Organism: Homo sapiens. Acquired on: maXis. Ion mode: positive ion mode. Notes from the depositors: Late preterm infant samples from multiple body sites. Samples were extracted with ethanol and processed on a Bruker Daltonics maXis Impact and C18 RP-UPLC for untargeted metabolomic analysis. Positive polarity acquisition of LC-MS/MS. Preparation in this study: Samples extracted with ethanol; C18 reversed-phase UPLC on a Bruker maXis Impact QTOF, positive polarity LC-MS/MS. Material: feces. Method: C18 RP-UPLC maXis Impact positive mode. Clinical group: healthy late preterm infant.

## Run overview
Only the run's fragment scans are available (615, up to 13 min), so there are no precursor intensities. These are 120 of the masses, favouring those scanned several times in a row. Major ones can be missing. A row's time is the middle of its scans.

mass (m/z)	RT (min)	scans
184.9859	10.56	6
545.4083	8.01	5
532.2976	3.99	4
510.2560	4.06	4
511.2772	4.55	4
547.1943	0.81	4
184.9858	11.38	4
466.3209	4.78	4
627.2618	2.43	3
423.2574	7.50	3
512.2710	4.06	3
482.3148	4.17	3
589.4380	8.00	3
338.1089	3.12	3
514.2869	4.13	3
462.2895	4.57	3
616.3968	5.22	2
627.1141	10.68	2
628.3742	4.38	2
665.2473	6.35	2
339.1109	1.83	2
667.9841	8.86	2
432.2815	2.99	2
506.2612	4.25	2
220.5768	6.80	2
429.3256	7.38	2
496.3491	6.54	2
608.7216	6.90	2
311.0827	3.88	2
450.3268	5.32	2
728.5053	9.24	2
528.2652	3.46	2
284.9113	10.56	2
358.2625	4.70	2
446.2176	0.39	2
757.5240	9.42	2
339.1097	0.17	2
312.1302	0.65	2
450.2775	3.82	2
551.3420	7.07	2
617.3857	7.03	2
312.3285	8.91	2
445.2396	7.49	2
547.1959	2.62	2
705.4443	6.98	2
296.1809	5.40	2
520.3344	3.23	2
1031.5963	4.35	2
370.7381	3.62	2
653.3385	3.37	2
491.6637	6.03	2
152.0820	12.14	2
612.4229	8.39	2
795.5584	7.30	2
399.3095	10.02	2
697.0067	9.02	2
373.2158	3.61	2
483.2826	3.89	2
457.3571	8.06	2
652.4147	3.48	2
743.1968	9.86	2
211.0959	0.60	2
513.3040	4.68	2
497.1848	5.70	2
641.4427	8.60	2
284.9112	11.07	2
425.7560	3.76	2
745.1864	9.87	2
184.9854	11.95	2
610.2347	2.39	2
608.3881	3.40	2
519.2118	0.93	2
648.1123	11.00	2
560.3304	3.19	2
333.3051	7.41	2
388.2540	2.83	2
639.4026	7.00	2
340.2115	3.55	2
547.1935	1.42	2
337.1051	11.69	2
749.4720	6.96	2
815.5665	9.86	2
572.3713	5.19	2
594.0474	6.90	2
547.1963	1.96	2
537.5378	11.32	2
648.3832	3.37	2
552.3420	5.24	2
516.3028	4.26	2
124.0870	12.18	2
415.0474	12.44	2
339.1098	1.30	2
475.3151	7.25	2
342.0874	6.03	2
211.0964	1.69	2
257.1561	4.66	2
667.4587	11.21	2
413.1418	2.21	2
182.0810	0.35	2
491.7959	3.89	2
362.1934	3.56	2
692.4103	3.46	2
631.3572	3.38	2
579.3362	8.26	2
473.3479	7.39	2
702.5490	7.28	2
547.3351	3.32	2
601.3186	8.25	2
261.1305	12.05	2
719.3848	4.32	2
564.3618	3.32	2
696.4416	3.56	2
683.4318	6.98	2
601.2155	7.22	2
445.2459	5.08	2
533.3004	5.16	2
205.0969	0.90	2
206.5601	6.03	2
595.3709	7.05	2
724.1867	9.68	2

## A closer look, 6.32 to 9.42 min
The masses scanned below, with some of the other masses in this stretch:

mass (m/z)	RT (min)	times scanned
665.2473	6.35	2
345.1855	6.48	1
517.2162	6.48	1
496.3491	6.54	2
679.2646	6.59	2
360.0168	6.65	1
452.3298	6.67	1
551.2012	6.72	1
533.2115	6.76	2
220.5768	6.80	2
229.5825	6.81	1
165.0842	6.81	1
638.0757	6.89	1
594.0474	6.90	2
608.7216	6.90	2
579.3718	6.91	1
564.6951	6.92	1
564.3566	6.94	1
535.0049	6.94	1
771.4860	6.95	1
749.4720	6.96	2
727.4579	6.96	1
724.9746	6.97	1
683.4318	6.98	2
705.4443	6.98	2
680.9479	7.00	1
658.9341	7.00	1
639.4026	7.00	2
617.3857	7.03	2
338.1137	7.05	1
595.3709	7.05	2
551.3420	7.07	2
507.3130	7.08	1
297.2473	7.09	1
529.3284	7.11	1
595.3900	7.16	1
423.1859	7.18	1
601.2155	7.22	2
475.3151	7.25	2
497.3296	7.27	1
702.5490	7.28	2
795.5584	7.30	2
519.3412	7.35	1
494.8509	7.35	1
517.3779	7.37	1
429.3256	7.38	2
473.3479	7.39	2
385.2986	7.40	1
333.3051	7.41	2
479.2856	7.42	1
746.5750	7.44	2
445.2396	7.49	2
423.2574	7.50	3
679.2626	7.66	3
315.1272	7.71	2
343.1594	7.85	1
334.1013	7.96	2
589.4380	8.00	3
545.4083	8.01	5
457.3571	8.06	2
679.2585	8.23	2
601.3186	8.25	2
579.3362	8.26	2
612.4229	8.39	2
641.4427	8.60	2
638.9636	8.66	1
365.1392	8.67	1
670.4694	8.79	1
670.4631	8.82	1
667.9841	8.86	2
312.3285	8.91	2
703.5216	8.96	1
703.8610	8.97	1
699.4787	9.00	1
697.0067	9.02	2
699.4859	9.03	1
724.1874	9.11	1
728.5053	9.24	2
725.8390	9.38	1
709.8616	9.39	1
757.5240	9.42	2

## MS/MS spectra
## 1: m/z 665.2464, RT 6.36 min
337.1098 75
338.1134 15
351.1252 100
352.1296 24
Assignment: Tentative formulas, best first: C32H41O15+, score 0.42.

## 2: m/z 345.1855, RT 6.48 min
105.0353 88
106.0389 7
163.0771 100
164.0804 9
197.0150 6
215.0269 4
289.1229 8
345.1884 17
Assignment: Tentative composition C15H31NaO5P+. Class: Organic phosphonic acids and derivatives. A better scan would help confirm this.
Possible structures for C15H31O5P [M+Na]+ (probability): butyl 3-dibutoxyphosphorylpropanoate, CCCCOC(=O)CCP(=O)(OCCCC)OCCCC: 29%; butyl 2-dibutoxyphosphorylpropanoate, CCCCOC(=O)C(C)P(=O)(OCCCC)OCCCC: 4%; none of these: 67%

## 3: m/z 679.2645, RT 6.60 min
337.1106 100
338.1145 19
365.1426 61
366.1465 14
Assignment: Tentative formulas, best first: C33H43O15+, score 0.36.

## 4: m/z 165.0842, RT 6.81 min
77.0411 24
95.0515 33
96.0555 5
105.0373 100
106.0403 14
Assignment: Tentative composition C10H11O2+. The selected precursor is its M+2 isotope peak.

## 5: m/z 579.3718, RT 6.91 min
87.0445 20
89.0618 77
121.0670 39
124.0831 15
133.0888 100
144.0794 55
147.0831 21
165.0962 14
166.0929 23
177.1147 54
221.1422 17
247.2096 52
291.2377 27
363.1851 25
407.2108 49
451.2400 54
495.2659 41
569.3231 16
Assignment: Low-mass fragments fit 89.0618 C4H9O2+, 87.0445 C4H7O2+.

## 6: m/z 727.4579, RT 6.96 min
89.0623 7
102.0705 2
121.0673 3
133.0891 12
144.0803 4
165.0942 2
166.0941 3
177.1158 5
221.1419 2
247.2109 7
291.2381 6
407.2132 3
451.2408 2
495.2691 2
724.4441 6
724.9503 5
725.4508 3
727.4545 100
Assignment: Tentative composition C37H68NaO12+. Another ion of the same compound would help confirm this.

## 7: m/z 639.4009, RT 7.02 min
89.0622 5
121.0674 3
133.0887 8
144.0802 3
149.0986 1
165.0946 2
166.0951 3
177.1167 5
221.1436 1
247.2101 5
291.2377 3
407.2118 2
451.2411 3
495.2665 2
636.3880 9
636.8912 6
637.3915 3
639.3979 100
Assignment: Not annotated.

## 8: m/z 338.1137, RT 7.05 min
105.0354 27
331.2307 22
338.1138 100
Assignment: Tentatively Diethylene glycol dibenzoate, O=C(OCCOCCOC(=O)c1ccccc1)c1ccccc1 (C18H18O5, [M+Na]+). The selected precursor is its M+1 isotope peak.

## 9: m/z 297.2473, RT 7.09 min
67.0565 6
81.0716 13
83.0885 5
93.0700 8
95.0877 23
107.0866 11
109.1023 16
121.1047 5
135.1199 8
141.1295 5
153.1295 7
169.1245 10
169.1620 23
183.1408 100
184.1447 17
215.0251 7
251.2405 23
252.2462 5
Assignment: Mass differences fit CH2O2 to 251.2405. Fragment formulas: 251.2405 C17H31O+, 183.1408 C11H19O2+, 109.1023 C8H13+, 95.0877 C7H11+. Ion C18H33O3+, likely [M+H]+ of C18H32O3; structure open.

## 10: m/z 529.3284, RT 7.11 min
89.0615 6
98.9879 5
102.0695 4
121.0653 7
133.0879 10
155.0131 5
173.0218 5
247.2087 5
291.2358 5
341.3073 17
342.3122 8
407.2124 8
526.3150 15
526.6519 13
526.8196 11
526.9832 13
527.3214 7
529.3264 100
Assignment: Ion formula C26H51NaO7P+; adduct and structure open. Another ion of the same compound would help confirm this.

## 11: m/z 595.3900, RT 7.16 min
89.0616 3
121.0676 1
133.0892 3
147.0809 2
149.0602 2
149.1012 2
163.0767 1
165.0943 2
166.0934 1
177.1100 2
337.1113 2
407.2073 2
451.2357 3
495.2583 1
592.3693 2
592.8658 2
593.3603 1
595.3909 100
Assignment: Tentative composition C31H56NaO9+. Another ion of the same compound would help confirm this.

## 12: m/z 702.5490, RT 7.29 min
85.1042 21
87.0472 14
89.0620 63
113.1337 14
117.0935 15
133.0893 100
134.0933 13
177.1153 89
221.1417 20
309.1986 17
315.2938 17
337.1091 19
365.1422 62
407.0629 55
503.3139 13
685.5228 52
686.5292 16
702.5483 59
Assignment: Mass differences fit NH3 to 685.5228. Low-mass fragments fit 113.1337 C8H17+.

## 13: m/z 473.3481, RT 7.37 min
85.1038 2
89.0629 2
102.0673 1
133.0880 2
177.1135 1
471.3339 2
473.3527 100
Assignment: Tentative composition C24H50NaO7+. A better scan would help confirm this.

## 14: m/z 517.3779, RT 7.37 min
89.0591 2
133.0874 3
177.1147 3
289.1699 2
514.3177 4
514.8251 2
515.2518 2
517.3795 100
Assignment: Ion formula C26H54NaO8+; adduct and structure open. Another ion of the same compound would help confirm this.

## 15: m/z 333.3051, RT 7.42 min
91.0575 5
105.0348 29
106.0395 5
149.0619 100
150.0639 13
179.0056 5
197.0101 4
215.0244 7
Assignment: Tentative composition C19H41O4+. A better scan would help confirm this. Much of the strong signal is not assigned to this ion.

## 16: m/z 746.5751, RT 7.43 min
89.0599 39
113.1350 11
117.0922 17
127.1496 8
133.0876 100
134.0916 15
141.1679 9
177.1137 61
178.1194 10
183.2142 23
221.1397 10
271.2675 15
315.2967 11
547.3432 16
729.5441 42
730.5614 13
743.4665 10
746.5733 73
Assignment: Mass differences fit NH3 to 729.5441. Ion C37H80NO13+, likely [M+NH4]+ of C37H76O13; structure open. Class: Organooxygen compounds. A better scan would help confirm this.
Possible structures for C37H76O13 [M+NH4]+ (probability): CCCCCCCCCCCCCOCCOCCOCCOCCOCCOCCOCCOCCOCCOCCOCCOCCO: 32%; none of these: 68%

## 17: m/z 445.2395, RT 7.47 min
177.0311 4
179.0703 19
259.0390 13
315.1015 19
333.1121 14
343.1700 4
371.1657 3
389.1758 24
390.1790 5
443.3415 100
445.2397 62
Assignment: Mass differences fit C4H8 to 389.1758. Tentative composition C20H39NaO7P+. A better scan would help confirm this.

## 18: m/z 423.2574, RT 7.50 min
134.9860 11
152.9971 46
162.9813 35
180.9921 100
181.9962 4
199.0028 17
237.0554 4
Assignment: Ion C20H40O7P+, likely [M+H]+ of C20H39O7P; structure open. A better scan would help confirm this.
Possible structures for C20H39O7P [M+H]+ (probability): dibutyl 2-dibutoxyphosphorylbutanedioate, CCCCOC(=O)CC(C(=O)OCCCC)P(=O)(OCCCC)OCCCC: 45%; none of these: 55%

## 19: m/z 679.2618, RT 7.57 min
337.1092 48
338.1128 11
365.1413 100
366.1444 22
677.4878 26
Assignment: Tentative formulas, best first: C33H43O15+, score 0.42.

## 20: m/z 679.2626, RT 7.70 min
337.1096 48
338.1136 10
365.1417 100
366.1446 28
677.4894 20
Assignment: Tentative formulas, best first: C33H43O15+, score 0.38.

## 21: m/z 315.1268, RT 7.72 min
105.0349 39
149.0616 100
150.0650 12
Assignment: Peaks explained: 149.0616 C9H9O2+, 105.0349 C7H5O+. Likely Diethylene glycol dibenzoate, O=C(OCCOCCOC(=O)c1ccccc1)c1ccccc1 or a close isomer (C18H18O5, [M+H]+).
Possible structures for C18H18O5 [M+H]+ (probability): Diethylene glycol dibenzoate, O=C(OCCOCCOC(=O)c1ccccc1)c1ccccc1: 45%; none of these: 55%

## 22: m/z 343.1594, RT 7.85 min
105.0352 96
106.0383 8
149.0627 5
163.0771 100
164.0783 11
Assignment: Assigned product ions: 163.0771 C10H11O2+, 105.0352 C7H5O+. Tentatively Di(propylene glycol) dibenzoate, CC(COCC(C)OC(=O)c1ccccc1)OC(=O)c1ccccc1 (C20H22O5, [M+H]+). Class: Benzene and substituted derivatives.
Possible structures for C20H22O5 [M+H]+ (probability): Di(propylene glycol) dibenzoate, CC(COCC(C)OC(=O)c1ccccc1)OC(=O)c1ccccc1: 61%; 2-(2-benzoyloxypropoxy)propyl benzoate, CC(COC(=O)c1ccccc1)OCC(C)OC(=O)c1ccccc1: 11%; 3-(3-benzoyloxypropoxy)propyl benzoate, O=C(OCCCOCCCOC(=O)c1ccccc1)c1ccccc1: 10%; 2-(1-benzoyloxypropan-2-yloxy)propyl benzoate, CC(COC(=O)c1ccccc1)OC(C)COC(=O)c1ccccc1: 9%; none of these: 9%

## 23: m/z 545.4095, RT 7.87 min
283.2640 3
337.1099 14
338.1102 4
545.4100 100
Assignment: Tentative composition C28H58NaO8+. Another ion of the same compound would help confirm this.

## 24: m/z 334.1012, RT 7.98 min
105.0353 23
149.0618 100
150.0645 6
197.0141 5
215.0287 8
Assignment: Unknown.

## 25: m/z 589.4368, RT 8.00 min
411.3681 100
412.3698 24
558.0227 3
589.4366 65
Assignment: Tentative composition C30H62NaO9+. Another ion of the same compound would help confirm this.

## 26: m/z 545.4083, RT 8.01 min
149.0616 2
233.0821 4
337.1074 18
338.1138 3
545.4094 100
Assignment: Tentative composition C28H58NaO8+. Another ion of the same compound would help confirm this.

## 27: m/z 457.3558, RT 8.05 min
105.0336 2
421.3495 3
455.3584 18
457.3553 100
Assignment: Tentative composition C30H47O3+. The selected precursor is its M+2 isotope peak.

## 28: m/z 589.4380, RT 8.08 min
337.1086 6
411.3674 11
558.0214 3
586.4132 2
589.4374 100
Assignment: Tentative composition C30H62NaO9+. Another ion of the same compound would help confirm this.

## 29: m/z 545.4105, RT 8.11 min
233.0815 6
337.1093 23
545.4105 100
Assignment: Tentative composition C28H58NaO8+. Another ion of the same compound would help confirm this.

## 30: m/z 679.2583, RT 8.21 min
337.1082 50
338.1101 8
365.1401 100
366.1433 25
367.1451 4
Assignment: Tentative formulas, best first: C40H39O10+, score 0.19.

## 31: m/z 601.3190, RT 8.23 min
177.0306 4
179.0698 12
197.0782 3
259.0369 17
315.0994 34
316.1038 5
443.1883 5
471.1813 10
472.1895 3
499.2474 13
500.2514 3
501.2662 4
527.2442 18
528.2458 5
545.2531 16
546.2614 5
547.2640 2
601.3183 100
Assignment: Mass differences fit C4H8 to 545.2531. Ion C28H51NaO10P+, likely [M+Na]+ of C28H51O10P; structure open. A better scan would help confirm this.

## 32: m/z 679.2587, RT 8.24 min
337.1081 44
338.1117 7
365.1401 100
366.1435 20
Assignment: Tentative formulas, best first: C33H43O15+, score 0.24; C31H44NaO15+, score 0.10.

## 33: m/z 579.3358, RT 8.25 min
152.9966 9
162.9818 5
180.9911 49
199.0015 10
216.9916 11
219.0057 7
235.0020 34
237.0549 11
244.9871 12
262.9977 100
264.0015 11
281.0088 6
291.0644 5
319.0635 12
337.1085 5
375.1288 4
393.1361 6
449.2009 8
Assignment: Appears at about the same time as scan 31, and the two masses fit one molecule, C28H51O10P, as [M+Na]+ there and [M+H]+ here. That would make the ion C28H52O10P+.

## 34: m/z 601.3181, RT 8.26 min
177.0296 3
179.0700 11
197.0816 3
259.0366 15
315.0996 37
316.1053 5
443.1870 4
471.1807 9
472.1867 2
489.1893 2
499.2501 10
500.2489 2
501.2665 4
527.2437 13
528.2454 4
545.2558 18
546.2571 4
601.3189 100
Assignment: Mass differences fit C4H8 to 545.2558. Ion C28H51NaO10P+, likely [M+Na]+ of C28H51O10P; structure open. A better scan would help confirm this.

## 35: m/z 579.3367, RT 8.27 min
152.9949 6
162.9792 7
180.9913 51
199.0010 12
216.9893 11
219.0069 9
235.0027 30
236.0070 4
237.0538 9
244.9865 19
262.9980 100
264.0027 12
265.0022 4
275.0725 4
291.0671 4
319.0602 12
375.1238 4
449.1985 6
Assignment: Appears at about the same time as scan 31, and together they fit one molecule, C28H51O10P, as [M+Na]+ there and [M+H]+ here. So this ion is probably C28H52O10P+.

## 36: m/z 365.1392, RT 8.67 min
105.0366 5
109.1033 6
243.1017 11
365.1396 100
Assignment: Tentative composition C20H22NaO5+. A better scan would help confirm this.

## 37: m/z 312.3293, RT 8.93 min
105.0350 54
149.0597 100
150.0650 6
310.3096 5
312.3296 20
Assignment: Ion formula C20H42NO+; adduct and structure open. A better scan would help confirm this. Much of the strong signal is not assigned to this ion.

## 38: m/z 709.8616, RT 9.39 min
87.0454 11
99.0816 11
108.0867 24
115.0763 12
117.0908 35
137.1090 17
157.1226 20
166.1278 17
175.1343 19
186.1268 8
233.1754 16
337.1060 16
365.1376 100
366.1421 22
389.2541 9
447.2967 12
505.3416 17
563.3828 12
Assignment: Low-mass fragments fit 137.1090 C8H13N2+, 87.0454 C4H7O2+.

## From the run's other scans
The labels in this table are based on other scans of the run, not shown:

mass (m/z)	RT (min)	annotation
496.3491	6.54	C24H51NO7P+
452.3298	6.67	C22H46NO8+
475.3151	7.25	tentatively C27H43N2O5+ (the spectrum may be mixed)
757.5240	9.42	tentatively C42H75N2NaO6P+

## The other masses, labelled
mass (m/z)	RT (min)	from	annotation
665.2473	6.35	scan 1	not assigned
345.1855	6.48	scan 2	tentatively C15H31NaO5P+
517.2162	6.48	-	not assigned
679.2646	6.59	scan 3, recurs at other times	not assigned (perhaps background, or a peak's tail)
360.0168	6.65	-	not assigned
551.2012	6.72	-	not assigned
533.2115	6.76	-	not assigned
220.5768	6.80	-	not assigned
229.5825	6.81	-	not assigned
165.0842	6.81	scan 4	perhaps an isotope peak of C10H11O2+
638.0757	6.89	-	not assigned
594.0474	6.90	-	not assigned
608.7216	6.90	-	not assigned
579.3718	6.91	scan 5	not assigned
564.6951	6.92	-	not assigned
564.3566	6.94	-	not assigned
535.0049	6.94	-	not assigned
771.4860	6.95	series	probably an ethoxylated polymer, one of a series with steps of C2H4O
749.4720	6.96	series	probably an ethoxylated polymer, one of a series with steps of C2H4O
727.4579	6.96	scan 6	tentatively C37H68NaO12+, in a PEG-type series, so probably a contaminant
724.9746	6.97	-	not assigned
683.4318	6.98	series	probably an ethoxylated polymer, one of a series with steps of C2H4O
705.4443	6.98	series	probably an ethoxylated polymer, one of a series with steps of C2H4O
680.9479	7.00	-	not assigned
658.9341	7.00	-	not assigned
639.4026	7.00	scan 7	not assigned
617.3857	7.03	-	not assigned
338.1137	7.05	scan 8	perhaps an isotope peak of C18H18NaO5+
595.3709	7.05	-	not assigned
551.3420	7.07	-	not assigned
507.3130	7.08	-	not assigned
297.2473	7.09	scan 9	probably C18H32O3 [M+H]+
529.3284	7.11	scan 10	probably C26H51NaO7P+
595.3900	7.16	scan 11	tentatively C31H56NaO9+
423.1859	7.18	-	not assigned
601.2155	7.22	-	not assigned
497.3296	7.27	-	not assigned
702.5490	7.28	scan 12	not assigned
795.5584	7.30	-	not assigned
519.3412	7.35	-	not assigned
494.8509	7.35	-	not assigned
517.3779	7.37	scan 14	probably C26H54NaO8+
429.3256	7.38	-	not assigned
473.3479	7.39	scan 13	tentatively C24H50NaO7+
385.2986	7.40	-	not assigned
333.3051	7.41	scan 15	tentatively C19H41O4+ (the spectrum may be mixed)
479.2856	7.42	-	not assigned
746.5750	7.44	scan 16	probably C37H76O13 [M+NH4]+
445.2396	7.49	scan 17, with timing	probably [M+Na]+ of the molecule that gives 423.2574 (C20H39O7P)
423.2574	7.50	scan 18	probably C20H39O7P [M+H]+
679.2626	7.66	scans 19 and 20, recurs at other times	not assigned (perhaps background, or a peak's tail)
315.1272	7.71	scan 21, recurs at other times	likely Diethylene glycol dibenzoate or an isomer, C18H18O5 [M+H]+, usually a lab contaminant (perhaps background, or a peak's tail)
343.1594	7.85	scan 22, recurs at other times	tentatively Di(propylene glycol) dibenzoate, C20H22O5 [M+H]+, usually a lab contaminant (perhaps background, or a peak's tail)
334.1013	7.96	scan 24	not assigned
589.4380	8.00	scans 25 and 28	tentatively C30H62NaO9+
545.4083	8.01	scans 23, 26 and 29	tentatively C28H58NaO8+
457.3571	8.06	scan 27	perhaps an isotope peak of C30H47O3+
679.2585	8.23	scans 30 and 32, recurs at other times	not assigned (perhaps background, or a peak's tail)
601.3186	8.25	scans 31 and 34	probably C28H51O10P [M+Na]+
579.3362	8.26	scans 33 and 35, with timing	probably [M+H]+ of the molecule that gives 601.3186 (C28H51O10P)
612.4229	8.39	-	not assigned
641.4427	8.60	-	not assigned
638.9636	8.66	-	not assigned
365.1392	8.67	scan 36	tentatively C20H22NaO5+
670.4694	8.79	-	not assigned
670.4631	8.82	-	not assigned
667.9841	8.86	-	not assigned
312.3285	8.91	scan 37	probably C20H42NO+ (the spectrum may be mixed)
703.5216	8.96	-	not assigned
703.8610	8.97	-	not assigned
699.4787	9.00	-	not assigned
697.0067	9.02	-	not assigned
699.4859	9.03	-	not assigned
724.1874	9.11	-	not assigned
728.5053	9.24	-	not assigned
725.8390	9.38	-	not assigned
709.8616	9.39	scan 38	not assigned

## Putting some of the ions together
- At 7.50 min, 2 masses probably come from one molecule, C20H39O7P: 423.2574 [M+H]+ and 445.2396 [M+Na]+.
- At 8.25 min, 2 masses probably come from one molecule, C28H51O10P: 601.3186 [M+Na]+ and 579.3362 [M+H]+.